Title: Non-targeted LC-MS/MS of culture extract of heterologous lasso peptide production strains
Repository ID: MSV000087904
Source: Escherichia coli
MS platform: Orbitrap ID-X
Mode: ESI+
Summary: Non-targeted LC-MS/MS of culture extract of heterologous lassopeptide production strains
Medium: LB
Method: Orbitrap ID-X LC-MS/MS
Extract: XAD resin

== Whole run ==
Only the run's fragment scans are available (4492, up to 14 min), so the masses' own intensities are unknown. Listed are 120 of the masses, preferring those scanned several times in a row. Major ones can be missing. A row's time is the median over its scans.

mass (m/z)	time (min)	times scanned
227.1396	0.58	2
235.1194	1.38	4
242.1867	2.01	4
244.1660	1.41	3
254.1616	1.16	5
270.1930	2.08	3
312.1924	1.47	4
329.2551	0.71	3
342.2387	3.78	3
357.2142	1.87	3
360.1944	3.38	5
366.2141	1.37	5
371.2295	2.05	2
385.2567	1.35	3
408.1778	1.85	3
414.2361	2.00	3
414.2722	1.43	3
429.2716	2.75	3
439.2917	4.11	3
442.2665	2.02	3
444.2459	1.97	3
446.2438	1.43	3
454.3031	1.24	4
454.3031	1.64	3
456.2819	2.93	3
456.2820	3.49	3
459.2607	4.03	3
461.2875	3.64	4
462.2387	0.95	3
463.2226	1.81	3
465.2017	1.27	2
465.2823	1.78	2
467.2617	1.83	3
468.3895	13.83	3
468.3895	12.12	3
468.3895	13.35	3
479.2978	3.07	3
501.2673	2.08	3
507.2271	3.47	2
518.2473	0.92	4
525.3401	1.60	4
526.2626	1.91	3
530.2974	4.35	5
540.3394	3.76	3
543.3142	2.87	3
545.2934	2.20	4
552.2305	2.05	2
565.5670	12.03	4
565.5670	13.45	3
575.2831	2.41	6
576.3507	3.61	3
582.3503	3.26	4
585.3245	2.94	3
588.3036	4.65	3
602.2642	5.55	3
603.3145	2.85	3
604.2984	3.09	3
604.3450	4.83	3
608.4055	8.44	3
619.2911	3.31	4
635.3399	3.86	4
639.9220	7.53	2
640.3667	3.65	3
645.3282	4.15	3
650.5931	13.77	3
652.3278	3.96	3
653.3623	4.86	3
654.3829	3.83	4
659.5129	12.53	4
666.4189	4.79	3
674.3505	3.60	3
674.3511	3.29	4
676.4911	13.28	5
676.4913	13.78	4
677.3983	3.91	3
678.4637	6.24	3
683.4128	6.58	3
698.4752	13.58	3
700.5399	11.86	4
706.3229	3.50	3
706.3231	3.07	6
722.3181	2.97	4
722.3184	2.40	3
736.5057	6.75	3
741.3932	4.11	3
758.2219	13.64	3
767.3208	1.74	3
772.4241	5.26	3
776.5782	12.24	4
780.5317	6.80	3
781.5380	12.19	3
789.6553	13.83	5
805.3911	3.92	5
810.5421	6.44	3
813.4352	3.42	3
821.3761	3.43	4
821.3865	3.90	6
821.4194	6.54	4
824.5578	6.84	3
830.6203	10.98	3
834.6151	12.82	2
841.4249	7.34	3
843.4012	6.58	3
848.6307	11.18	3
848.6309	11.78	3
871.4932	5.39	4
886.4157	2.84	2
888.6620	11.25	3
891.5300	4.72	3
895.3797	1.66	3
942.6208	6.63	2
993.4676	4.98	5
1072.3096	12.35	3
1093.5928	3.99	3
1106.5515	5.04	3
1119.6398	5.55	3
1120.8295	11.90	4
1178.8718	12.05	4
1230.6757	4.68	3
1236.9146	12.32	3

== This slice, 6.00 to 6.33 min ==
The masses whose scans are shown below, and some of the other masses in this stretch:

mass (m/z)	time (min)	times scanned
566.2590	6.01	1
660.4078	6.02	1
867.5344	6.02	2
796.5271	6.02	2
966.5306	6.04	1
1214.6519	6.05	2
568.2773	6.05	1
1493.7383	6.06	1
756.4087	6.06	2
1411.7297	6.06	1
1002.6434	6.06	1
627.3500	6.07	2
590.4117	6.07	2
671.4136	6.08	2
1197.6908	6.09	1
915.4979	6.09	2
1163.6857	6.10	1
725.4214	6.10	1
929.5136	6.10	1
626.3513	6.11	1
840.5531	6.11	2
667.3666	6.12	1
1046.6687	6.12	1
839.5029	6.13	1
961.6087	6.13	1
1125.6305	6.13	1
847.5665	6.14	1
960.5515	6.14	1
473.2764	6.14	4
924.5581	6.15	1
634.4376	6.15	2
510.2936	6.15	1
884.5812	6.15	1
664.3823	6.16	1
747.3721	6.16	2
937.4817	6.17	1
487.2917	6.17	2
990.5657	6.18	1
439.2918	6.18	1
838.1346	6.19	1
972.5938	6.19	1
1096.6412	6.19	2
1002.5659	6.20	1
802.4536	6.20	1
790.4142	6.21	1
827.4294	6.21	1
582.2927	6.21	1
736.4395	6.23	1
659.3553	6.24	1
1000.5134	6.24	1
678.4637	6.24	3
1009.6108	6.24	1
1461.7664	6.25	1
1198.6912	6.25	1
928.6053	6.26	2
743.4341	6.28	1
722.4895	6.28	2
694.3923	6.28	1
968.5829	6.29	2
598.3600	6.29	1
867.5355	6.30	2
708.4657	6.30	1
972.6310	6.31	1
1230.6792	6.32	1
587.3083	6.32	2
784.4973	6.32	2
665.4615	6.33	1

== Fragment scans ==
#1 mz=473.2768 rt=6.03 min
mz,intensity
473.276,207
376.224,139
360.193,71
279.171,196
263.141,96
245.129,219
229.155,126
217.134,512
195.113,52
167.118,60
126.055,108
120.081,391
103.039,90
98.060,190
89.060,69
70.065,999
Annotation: C25H37N4O5+; most likely C25H36N4O5 as [M+H]+. No structure assigned. (p = 0.99).
Peak formulas, by exact mass:
- 70.065 C4H8N+
- 98.060 C5H8NO+
- 103.039 C4H7O3+
- 120.081 C8H10N+
- 126.055 C6H8NO2+
- 167.118 C9H15N2O+
- 195.113 C10H15N2O2+
- 217.134 C13H17N2O+
- 229.155 C11H21N2O3+
- 245.129 C14H17N2O2+
- 279.171 C15H23N2O3+
- 360.193 C19H26N3O4+
- 376.224 C20H30N3O4+ (loss of C5H7NO)
- 473.276 C25H37N4O5+ (precursor)
Chance of each structure for C25H36N4O5 [M+H]+:
- CC(C)CC(NC(=O)C(Cc1ccccc1)NC(=O)C1CCCN1C(=O)C1CCCN1)C(=O)O (in silico) 0.16
- CCC(C)C(NC(=O)C(Cc1ccccc1)NC(=O)C1CCCN1C(=O)C1CCCN1)C(=O)O (in silico) 0.07
- none of these 0.77

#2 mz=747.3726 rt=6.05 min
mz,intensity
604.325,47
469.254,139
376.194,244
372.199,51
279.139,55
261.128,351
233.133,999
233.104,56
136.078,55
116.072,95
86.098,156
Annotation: C39H51N6O9+; most likely C39H50N6O9 as [M+H]+. No structure assigned. (p = 0.98). Class: Polypeptides.
Peak formulas, by exact mass:
- 233.133 C18H17+
- 261.128 C19H17O+
Chance of each structure for C39H50N6O9 [M+H]+:
- CC(C)CC(NC(=O)C(Cc1ccccc1)NC(=O)C1CCC(=O)N1)C(=O)N1CCCC1C(=O)NC(Cc1ccc(O)cc1)C(=O)N1CCCC1C(=O)O (in silico) 0.18
- none of these 0.82

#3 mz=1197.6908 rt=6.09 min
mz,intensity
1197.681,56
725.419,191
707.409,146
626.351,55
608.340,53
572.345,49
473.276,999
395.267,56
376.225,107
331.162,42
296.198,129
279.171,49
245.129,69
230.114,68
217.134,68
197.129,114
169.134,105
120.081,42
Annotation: Ion formula probably C58H93N12O15+. (p = 0.59).
Peak formulas, by exact mass:
- 120.081 C8H10N+
- 169.134 C9H17N2O+
- 197.129 C10H17N2O2+
- 217.134 C13H17N2O+
- 245.129 C14H17N2O2+
- 279.171 C15H23N2O3+
- 1197.681 C58H93N12O15+ (precursor)

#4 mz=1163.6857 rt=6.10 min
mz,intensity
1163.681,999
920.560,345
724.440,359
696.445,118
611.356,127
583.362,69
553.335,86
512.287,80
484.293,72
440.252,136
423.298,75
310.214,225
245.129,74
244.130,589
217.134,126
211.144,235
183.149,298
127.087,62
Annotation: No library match. No confident formula. Fragments with one fitting formula: 127.087 C6H11N2O+.

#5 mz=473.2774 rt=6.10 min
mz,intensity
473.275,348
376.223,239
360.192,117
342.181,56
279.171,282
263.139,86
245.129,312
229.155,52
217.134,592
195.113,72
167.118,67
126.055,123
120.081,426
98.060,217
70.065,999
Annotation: C25H37N4O5+; most likely C25H36N4O5 as [M+H]+. No structure assigned. (p = 1.00). Class: Polypeptides.
Peak formulas, by exact mass:
- 70.065 C4H8N+
- 98.060 C5H8NO+
- 120.081 C8H10N+
- 126.055 C6H8NO2+
- 167.118 C9H15N2O+
- 195.113 C10H15N2O2+
- 217.134 C13H17N2O+
- 229.155 C11H21N2O3+
- 245.129 C14H17N2O2+
- 263.139 C14H19N2O3+
- 279.171 C15H23N2O3+
- 342.181 C19H24N3O3+
- 360.192 C19H26N3O4+
- 376.223 C20H30N3O4+ (loss of C5H7NO)
- 473.275 C25H37N4O5+ (precursor)
Chance of each structure for C25H36N4O5 [M+H]+:
- CC(C)CC(NC(=O)C(Cc1ccccc1)NC(=O)C1CCCN1C(=O)C1CCCN1)C(=O)O (in silico) 0.16
- CCC(C)C(NC(=O)C(Cc1ccccc1)NC(=O)C1CCCN1C(=O)C1CCCN1)C(=O)O (in silico) 0.07
- none of these 0.77

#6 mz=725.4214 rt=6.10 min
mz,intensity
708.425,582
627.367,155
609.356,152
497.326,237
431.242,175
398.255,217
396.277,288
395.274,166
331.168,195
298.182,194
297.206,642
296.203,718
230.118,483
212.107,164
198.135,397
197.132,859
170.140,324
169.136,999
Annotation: C33H57N8O10+; most likely C33H56N8O10 as [M+H]+. No structure assigned. A better scan would help confirm this. (p = 0.75).
Peak formulas, by exact mass:
- 197.132 C15H17+
- 212.107 C14H14NO+
- 230.118 C14H16NO2+
- 296.203 C9H26N7O4+
- 297.206 C17H29O4+
- 298.182 C8H24N7O5+
- 396.277 C23H34N5O+
- 609.356 C24H49N8O10+

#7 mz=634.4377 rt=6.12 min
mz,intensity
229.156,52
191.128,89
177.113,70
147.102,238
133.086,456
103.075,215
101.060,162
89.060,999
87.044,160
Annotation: C29H64NO13+; most likely C29H60O13 as [M+NH4]+. No structure assigned. (p = 0.95).
Peak formulas, by exact mass:
- 87.044 C4H7O2+
- 89.060 C4H9O2+
- 101.060 C5H9O2+
- 103.075 C5H11O2+
- 133.086 C6H13O3+
- 147.102 C7H15O3+
- 177.113 C8H17O4+
- 191.128 C9H19O4+

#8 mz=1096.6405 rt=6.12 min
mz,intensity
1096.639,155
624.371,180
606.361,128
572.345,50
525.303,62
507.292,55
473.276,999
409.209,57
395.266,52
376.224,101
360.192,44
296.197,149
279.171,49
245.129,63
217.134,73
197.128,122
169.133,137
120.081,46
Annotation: Ion formula probably C54H86N11O13+. (p = 0.57).
Peak formulas, by exact mass:
- 120.081 C8H10N+
- 169.133 C9H17N2O+
- 197.128 C10H17N2O2+
- 217.134 C13H17N2O+
- 245.129 C14H17N2O2+
- 279.171 C15H23N2O3+
- 296.197 C15H26N3O3+
- 1096.639 C54H86N11O13+ (precursor)

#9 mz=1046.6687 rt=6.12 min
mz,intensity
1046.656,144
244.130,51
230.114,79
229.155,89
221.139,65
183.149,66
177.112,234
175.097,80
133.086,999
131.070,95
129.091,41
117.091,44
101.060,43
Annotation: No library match. No confident formula. Fragments with one fitting formula: 133.086 C6H13O3+, 131.070 C6H11O3+. Commonly read as 133.086 (polyethylene glycol unit), though other structures fit.

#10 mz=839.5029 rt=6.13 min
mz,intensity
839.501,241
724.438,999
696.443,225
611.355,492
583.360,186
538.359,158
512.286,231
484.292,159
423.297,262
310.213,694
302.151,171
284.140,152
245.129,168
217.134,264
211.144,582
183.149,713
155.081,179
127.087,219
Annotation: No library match. No confident formula. Fragments with one fitting formula: 155.081 C7H11N2O2+, 127.087 C6H11N2O+.

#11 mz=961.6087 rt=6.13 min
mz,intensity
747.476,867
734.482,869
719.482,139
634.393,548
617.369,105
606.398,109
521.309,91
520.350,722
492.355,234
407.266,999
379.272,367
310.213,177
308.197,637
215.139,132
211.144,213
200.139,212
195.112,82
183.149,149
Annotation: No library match. No confident formula.

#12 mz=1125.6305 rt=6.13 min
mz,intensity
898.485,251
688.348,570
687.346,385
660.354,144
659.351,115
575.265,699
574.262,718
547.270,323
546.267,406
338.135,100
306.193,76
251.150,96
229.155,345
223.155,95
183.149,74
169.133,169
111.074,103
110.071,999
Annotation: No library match. No confident formula. Fragments with one fitting formula: 169.133 C9H17N2O+, 110.071 C5H8N3+. Commonly read as 110.071 (histidine immonium), though other structures fit.

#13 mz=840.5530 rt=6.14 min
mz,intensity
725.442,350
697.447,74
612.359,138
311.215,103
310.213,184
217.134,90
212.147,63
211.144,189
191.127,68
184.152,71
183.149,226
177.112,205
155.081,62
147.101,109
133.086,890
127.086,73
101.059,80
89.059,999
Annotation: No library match. No confident formula. Fragments with one fitting formula: 127.086 C6H11N2O+, 89.059 C4H9O2+. Commonly read as 89.059 (polyethylene glycol unit), though other structures fit.

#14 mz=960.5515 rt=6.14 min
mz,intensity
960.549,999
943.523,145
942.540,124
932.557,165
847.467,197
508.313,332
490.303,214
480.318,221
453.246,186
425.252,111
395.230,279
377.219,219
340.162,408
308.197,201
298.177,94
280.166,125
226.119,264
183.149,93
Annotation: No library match. No confident formula. Mass differences fit NH3 to 943.523, H2O to 942.540, CO to 932.557.

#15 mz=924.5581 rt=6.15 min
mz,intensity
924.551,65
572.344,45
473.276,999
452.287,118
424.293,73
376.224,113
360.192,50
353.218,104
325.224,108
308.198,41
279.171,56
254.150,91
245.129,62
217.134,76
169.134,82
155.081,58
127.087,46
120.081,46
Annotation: Ion formula probably C47H74N9O10+. (p = 0.65).
Peak formulas, by exact mass:
- 120.081 C8H10N+
- 127.087 C6H11N2O+
- 155.081 C7H11N2O2+
- 169.134 C9H17N2O+
- 217.134 C13H17N2O+
- 245.129 C14H17N2O2+
- 254.150 C12H20N3O3+
- 279.171 C15H23N2O3+
- 308.198 C16H26N3O3+
- 325.224 C16H29N4O3+
- 924.551 C47H74N9O10+ (precursor)

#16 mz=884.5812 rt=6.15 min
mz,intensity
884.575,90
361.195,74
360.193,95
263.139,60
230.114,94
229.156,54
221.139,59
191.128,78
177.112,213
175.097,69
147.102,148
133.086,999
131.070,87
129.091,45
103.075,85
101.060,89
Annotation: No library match. No confident formula. Fragments with one fitting formula: 147.102 C7H15O3+, 133.086 C6H13O3+, 131.070 C6H11O3+, 103.075 C5H11O2+, 101.060 C5H9O2+. Commonly read as 133.086 (polyethylene glycol unit), though other structures fit.

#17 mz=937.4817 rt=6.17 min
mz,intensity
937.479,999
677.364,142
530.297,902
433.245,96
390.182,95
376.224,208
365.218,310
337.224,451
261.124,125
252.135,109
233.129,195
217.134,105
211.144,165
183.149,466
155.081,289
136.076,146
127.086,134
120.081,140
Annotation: Ion formula probably C48H66N8NaO10+. This ion alone may not settle the call. (p = 0.71).
Peak formulas, by exact mass:
- 120.081 C8H10N+
- 127.086 C6H11N2O+
- 136.076 C8H10NO+
- 155.081 C7H11N2O2+
- 183.149 C10H19N2O+
- 211.144 C11H19N2O2+
- 217.134 C13H17N2O+
- 233.129 C13H17N2O2+
- 252.135 C12H18N3O3+
- 261.124 C14H17N2O3+
- 937.479 C48H66N8NaO10+ (precursor)

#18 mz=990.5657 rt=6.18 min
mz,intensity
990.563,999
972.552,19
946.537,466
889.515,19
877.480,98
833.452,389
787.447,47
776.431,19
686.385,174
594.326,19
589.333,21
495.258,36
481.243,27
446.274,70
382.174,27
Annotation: Tentatively CC(C)CC(NC(=O)C(Cc1ccccc1)NC(=O)C1CCCN1C(=O)C1CCCN1C(=O)C(NC(=O)C(NC(=O)C(NC(=O)C1CCCN1C(=O)C(N)C(C)O)C(C)C)C(C)C)C(C)C)C(=O)O or a related isomer (C49H77N9O11, [M+Na]+). (p = 0.52).
Peak formulas, by exact mass:
- 972.552 C49H75N9NaO10+ (loss of H2O)
- 990.563 C49H77N9NaO11+ (precursor)
Chance of each structure for C49H77N9O11 [M+Na]+:
- CC(C)CC(NC(=O)C(Cc1ccccc1)NC(=O)C1CCCN1C(=O)C1CCCN1C(=O)C(NC(=O)C(NC(=O)C(NC(=O)C1CCCN1C(=O)C(N)C(C)O)C(C)C)C(C)C)C(C)C)C(=O)O 0.19
- none of these 0.81

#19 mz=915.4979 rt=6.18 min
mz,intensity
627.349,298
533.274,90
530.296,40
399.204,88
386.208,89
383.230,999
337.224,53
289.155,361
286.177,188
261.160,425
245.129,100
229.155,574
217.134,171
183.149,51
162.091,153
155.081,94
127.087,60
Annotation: C48H67N8O10+; most likely C48H66N8O10 as [M+H]+. No structure assigned. (p = 0.73).
Peak formulas, by exact mass:
- 127.087 C6H11N2O+
- 155.081 C7H11N2O2+
- 162.091 C10H12NO+
- 183.149 C10H19N2O+
- 217.134 C13H17N2O+
- 229.155 C11H21N2O3+
- 245.129 C14H17N2O2+
- 261.160 C15H21N2O2+
- 289.155 C16H21N2O3+
- 337.224 C17H29N4O3+

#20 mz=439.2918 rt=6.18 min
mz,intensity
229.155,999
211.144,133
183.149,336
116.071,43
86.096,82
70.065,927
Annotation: C22H39N4O5+; most likely C22H38N4O5 as [M+H]+. No structure assigned. (p = 0.98).
Peak formulas, by exact mass:
- 70.065 C4H8N+
- 86.096 C5H12N+
- 116.071 C5H10NO2+
- 183.149 C10H19N2O+
- 211.144 C11H19N2O2+
- 229.155 C11H21N2O3+
Chance of each structure for C22H38N4O5 [M+H]+:
- CC(C)CC(N)C(=O)N1CCCC1C(=O)N1CCCC1C(=O)NC(CC(C)C)C(=O)O 0.04
- CCC(C)C(NC(=O)C1CCCN1C(=O)C1CCCN1C(=O)C(N)CC(C)C)C(=O)O (in silico) 0.04
- CCC(C)C(N)C(=O)N1CCCC1C(=O)N1CCCC1C(=O)NC(C(=O)O)C(C)CC (in silico) 0.03
- CCC(C)C(N)C(=O)N1CCCC1C(=O)N1CCCC1C(=O)NC(CC(C)C)C(=O)O (in silico) 0.03
- none of these 0.86

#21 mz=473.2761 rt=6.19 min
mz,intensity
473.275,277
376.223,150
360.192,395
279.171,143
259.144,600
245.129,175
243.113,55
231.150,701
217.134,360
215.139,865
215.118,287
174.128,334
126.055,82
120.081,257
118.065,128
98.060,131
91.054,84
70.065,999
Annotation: Ion formula probably C25H37N4O5+. (p = 0.71).
Peak formulas, by exact mass:
- 70.065 C4H8N+
- 91.054 C7H7+
- 98.060 C5H8NO+
- 118.065 C8H8N+
- 120.081 C8H10N+
- 126.055 C6H8NO2+
- 174.128 C12H16N+
- 215.118 C13H15N2O+
- 215.139 C10H19N2O3+
- 217.134 C13H17N2O+
- 231.150 C14H19N2O+
- 243.113 C14H15N2O2+
- 245.129 C14H17N2O2+
- 259.144 C15H19N2O2+
- 279.171 C15H23N2O3+
- 360.192 C19H26N3O4+
- 376.223 C20H30N3O4+ (loss of C5H7NO)
- 473.275 C25H37N4O5+ (precursor)

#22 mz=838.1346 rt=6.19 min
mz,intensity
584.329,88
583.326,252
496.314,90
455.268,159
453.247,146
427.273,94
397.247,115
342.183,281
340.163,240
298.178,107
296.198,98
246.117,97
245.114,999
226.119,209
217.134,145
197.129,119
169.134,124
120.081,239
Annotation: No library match. No confident formula. Fragments with one fitting formula: 169.134 C9H17N2O+, 120.081 C8H10N+. Commonly read as 120.081 (phenylalanine immonium), though other structures fit.

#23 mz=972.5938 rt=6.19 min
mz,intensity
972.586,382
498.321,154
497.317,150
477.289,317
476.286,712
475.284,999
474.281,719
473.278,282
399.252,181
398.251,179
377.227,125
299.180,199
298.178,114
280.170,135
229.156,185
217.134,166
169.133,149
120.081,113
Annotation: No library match. No confident formula. Fragments with one fitting formula: 169.133 C9H17N2O+, 120.081 C8H10N+.

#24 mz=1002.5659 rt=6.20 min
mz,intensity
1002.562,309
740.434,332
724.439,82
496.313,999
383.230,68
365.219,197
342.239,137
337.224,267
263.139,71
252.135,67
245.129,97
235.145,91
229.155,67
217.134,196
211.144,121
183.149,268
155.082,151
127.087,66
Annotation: C52H76N9O11+; most likely C52H75N9O11 as [M+H]+. No structure assigned. (p = 0.79).
Peak formulas, by exact mass:
- 127.087 C6H11N2O+
- 155.082 C7H11N2O2+
- 183.149 C10H19N2O+
- 211.144 C11H19N2O2+
- 217.134 C13H17N2O+
- 229.155 C11H21N2O3+
- 235.145 C13H19N2O2+
- 245.129 C14H17N2O2+
- 252.135 C12H18N3O3+
- 263.139 C14H19N2O3+
- 337.224 C17H29N4O3+
- 1002.562 C52H76N9O11+ (precursor)

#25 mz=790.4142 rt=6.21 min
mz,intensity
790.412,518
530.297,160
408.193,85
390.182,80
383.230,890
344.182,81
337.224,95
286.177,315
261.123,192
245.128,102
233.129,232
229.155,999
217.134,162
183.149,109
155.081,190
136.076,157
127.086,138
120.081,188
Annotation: [M+H]+ of C41H55N7O9; probably CCC(C)C(NC(=O)C1CCCN1C(=O)CNC(=O)C1CCCN1C(=O)C(Cc1ccccc1)NC(=O)C1CCCN1C(=O)C(N)Cc1ccc(O)cc1)C(=O)O or a near isomer. (p = 0.71).
Peak formulas, by exact mass:
- 120.081 C8H10N+
- 127.086 C6H11N2O+
- 136.076 C8H10NO+
- 155.081 C7H11N2O2+
- 183.149 C10H19N2O+
- 217.134 C13H17N2O+
- 229.155 C11H21N2O3+
- 233.129 C13H17N2O2+
- 245.128 C14H17N2O2+
- 261.123 C14H17N2O3+
- 337.224 C17H29N4O3+
- 383.230 C18H31N4O5+
- 390.182 C23H24N3O3+
- 530.297 C27H40N5O6+
- 790.412 C41H56N7O9+ (precursor)

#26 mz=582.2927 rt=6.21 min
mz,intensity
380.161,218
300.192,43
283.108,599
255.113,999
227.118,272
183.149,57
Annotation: Ion formula probably C29H44NO11+. A better scan would help confirm this. Much of the strong signal is not assigned to this ion.

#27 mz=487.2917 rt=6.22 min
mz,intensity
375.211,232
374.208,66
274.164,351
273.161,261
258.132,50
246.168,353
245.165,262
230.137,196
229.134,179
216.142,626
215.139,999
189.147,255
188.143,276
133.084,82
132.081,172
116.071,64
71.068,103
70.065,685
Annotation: C26H39N4O5+; most likely C26H38N4O5 as [M+H]+. No structure assigned. A better scan would help confirm this. (p = 0.72).
Peak formulas, by exact mass:
- 70.065 C4H8N+
- 116.071 C5H10NO2+
- 132.081 C9H10N+
- 188.143 C13H18N+
- 215.139 C10H19N2O3+
- 229.134 C14H17N2O+
- 245.165 C15H21N2O+
- 273.161 C16H21N2O2+
- 374.208 C20H28N3O4+

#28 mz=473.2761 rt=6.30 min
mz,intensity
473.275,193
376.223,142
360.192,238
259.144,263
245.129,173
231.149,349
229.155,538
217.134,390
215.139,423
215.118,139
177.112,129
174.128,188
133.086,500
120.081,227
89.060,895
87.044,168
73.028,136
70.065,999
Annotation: C25H37N4O5+; most likely C25H36N4O5 as [M+H]+. No structure assigned. (p = 0.98).
Peak formulas, by exact mass:
- 70.065 C4H8N+
- 73.028 C3H5O2+
- 87.044 C4H7O2+
- 120.081 C8H10N+
- 174.128 C12H16N+
- 215.118 C13H15N2O+
- 215.139 C10H19N2O3+
- 217.134 C13H17N2O+
- 229.155 C11H21N2O3+
- 231.149 C14H19N2O+
- 245.129 C14H17N2O2+
- 259.144 C15H19N2O2+
- 360.192 C19H26N3O4+
- 376.223 C20H30N3O4+ (loss of C5H7NO)
- 473.275 C25H37N4O5+ (precursor)

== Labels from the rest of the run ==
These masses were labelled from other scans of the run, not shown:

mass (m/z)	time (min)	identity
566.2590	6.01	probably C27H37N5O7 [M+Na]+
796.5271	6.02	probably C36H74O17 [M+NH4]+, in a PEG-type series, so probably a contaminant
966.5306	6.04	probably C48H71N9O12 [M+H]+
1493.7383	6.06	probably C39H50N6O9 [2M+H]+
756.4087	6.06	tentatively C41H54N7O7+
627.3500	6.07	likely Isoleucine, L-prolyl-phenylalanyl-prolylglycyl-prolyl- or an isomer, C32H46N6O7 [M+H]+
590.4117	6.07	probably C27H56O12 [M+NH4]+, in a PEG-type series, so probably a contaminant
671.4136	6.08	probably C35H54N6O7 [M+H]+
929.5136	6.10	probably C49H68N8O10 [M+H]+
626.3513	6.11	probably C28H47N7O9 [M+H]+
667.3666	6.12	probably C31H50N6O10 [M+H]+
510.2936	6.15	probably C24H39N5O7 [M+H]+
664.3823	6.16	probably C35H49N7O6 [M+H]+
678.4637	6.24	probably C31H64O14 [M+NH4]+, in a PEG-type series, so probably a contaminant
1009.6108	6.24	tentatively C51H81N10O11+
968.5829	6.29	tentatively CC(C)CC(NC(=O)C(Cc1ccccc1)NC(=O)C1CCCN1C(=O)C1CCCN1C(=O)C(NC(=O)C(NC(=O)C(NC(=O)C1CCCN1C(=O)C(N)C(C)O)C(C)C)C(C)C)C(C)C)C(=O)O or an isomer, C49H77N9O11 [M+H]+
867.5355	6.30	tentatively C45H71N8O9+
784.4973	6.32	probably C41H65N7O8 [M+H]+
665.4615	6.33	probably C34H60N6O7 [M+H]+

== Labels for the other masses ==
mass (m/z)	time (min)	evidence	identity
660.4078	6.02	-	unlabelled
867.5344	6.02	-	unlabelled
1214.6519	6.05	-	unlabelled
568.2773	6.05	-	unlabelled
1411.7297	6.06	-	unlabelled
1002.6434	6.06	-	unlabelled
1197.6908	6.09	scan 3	tentatively C58H93N12O15+
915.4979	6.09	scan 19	probably C48H66N8O10 [M+H]+
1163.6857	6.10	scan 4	unlabelled
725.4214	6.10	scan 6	probably C33H56N8O10 [M+H]+
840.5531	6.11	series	likely a PEG-type polymer or detergent, in a series with steps of C2H4O
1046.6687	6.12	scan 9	unlabelled
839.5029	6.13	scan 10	unlabelled
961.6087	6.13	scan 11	unlabelled
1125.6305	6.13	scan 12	unlabelled
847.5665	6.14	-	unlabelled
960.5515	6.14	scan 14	unlabelled
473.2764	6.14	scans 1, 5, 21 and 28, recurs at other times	probably C25H36N4O5 [M+H]+ (perhaps background, or a peak's tail)
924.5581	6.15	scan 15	tentatively C47H74N9O10+
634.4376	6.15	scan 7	probably C29H60O13 [M+NH4]+, in a PEG-type series, so probably a contaminant
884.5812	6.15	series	likely a PEG-type polymer or detergent, in a series with steps of C2H4O
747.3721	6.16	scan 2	probably C39H50N6O9 [M+H]+
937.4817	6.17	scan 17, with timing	probably [M+Na]+ of the molecule that gives 915.4979 (C48H66N8O10)
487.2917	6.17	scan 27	probably C26H38N4O5 [M+H]+
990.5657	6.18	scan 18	tentatively CC(C)CC(NC(=O)C(Cc1ccccc1)NC(=O)C1CCCN1C(=O)C1CCCN1C(=O)C(NC(=O)C(NC(=O)C(NC(=O)C1CCCN1C(=O)C(N)C(C)O)C(C)C)C(C)C)C(C)C)C(=O)O or an isomer, C49H77N9O11 [M+Na]+
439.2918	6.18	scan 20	probably C22H38N4O5 [M+H]+
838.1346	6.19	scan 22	unlabelled
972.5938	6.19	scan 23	unlabelled
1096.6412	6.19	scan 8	tentatively C54H86N11O13+
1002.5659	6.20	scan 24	probably C52H75N9O11 [M+H]+
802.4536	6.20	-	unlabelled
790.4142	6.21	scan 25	likely CCC(C)C(NC(=O)C1CCCN1C(=O)CNC(=O)C1CCCN1C(=O)C(Cc1ccccc1)NC(=O)C1CCCN1C(=O)C(N)Cc1ccc(O)cc1)C(=O)O or an isomer, C41H55N7O9 [M+H]+
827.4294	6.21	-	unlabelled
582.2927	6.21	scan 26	tentatively C29H44NO11+ (the spectrum may be mixed)
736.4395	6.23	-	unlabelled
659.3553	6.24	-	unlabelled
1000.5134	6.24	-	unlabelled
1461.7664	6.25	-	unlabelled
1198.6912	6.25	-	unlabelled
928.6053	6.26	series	likely a PEG-type polymer or detergent, in a series with steps of C2H4O
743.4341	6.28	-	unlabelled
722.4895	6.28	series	likely a PEG-type polymer or detergent, in a series with steps of C2H4O
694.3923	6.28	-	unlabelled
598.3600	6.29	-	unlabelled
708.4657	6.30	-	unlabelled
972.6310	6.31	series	likely a PEG-type polymer or detergent, in a series with steps of C2H4O
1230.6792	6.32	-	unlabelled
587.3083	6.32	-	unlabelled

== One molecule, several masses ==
- At 6.09 min, 2 masses probably come from one molecule, C48H66N8O10: 915.4979 [M+H]+ and 937.4817 [M+Na]+.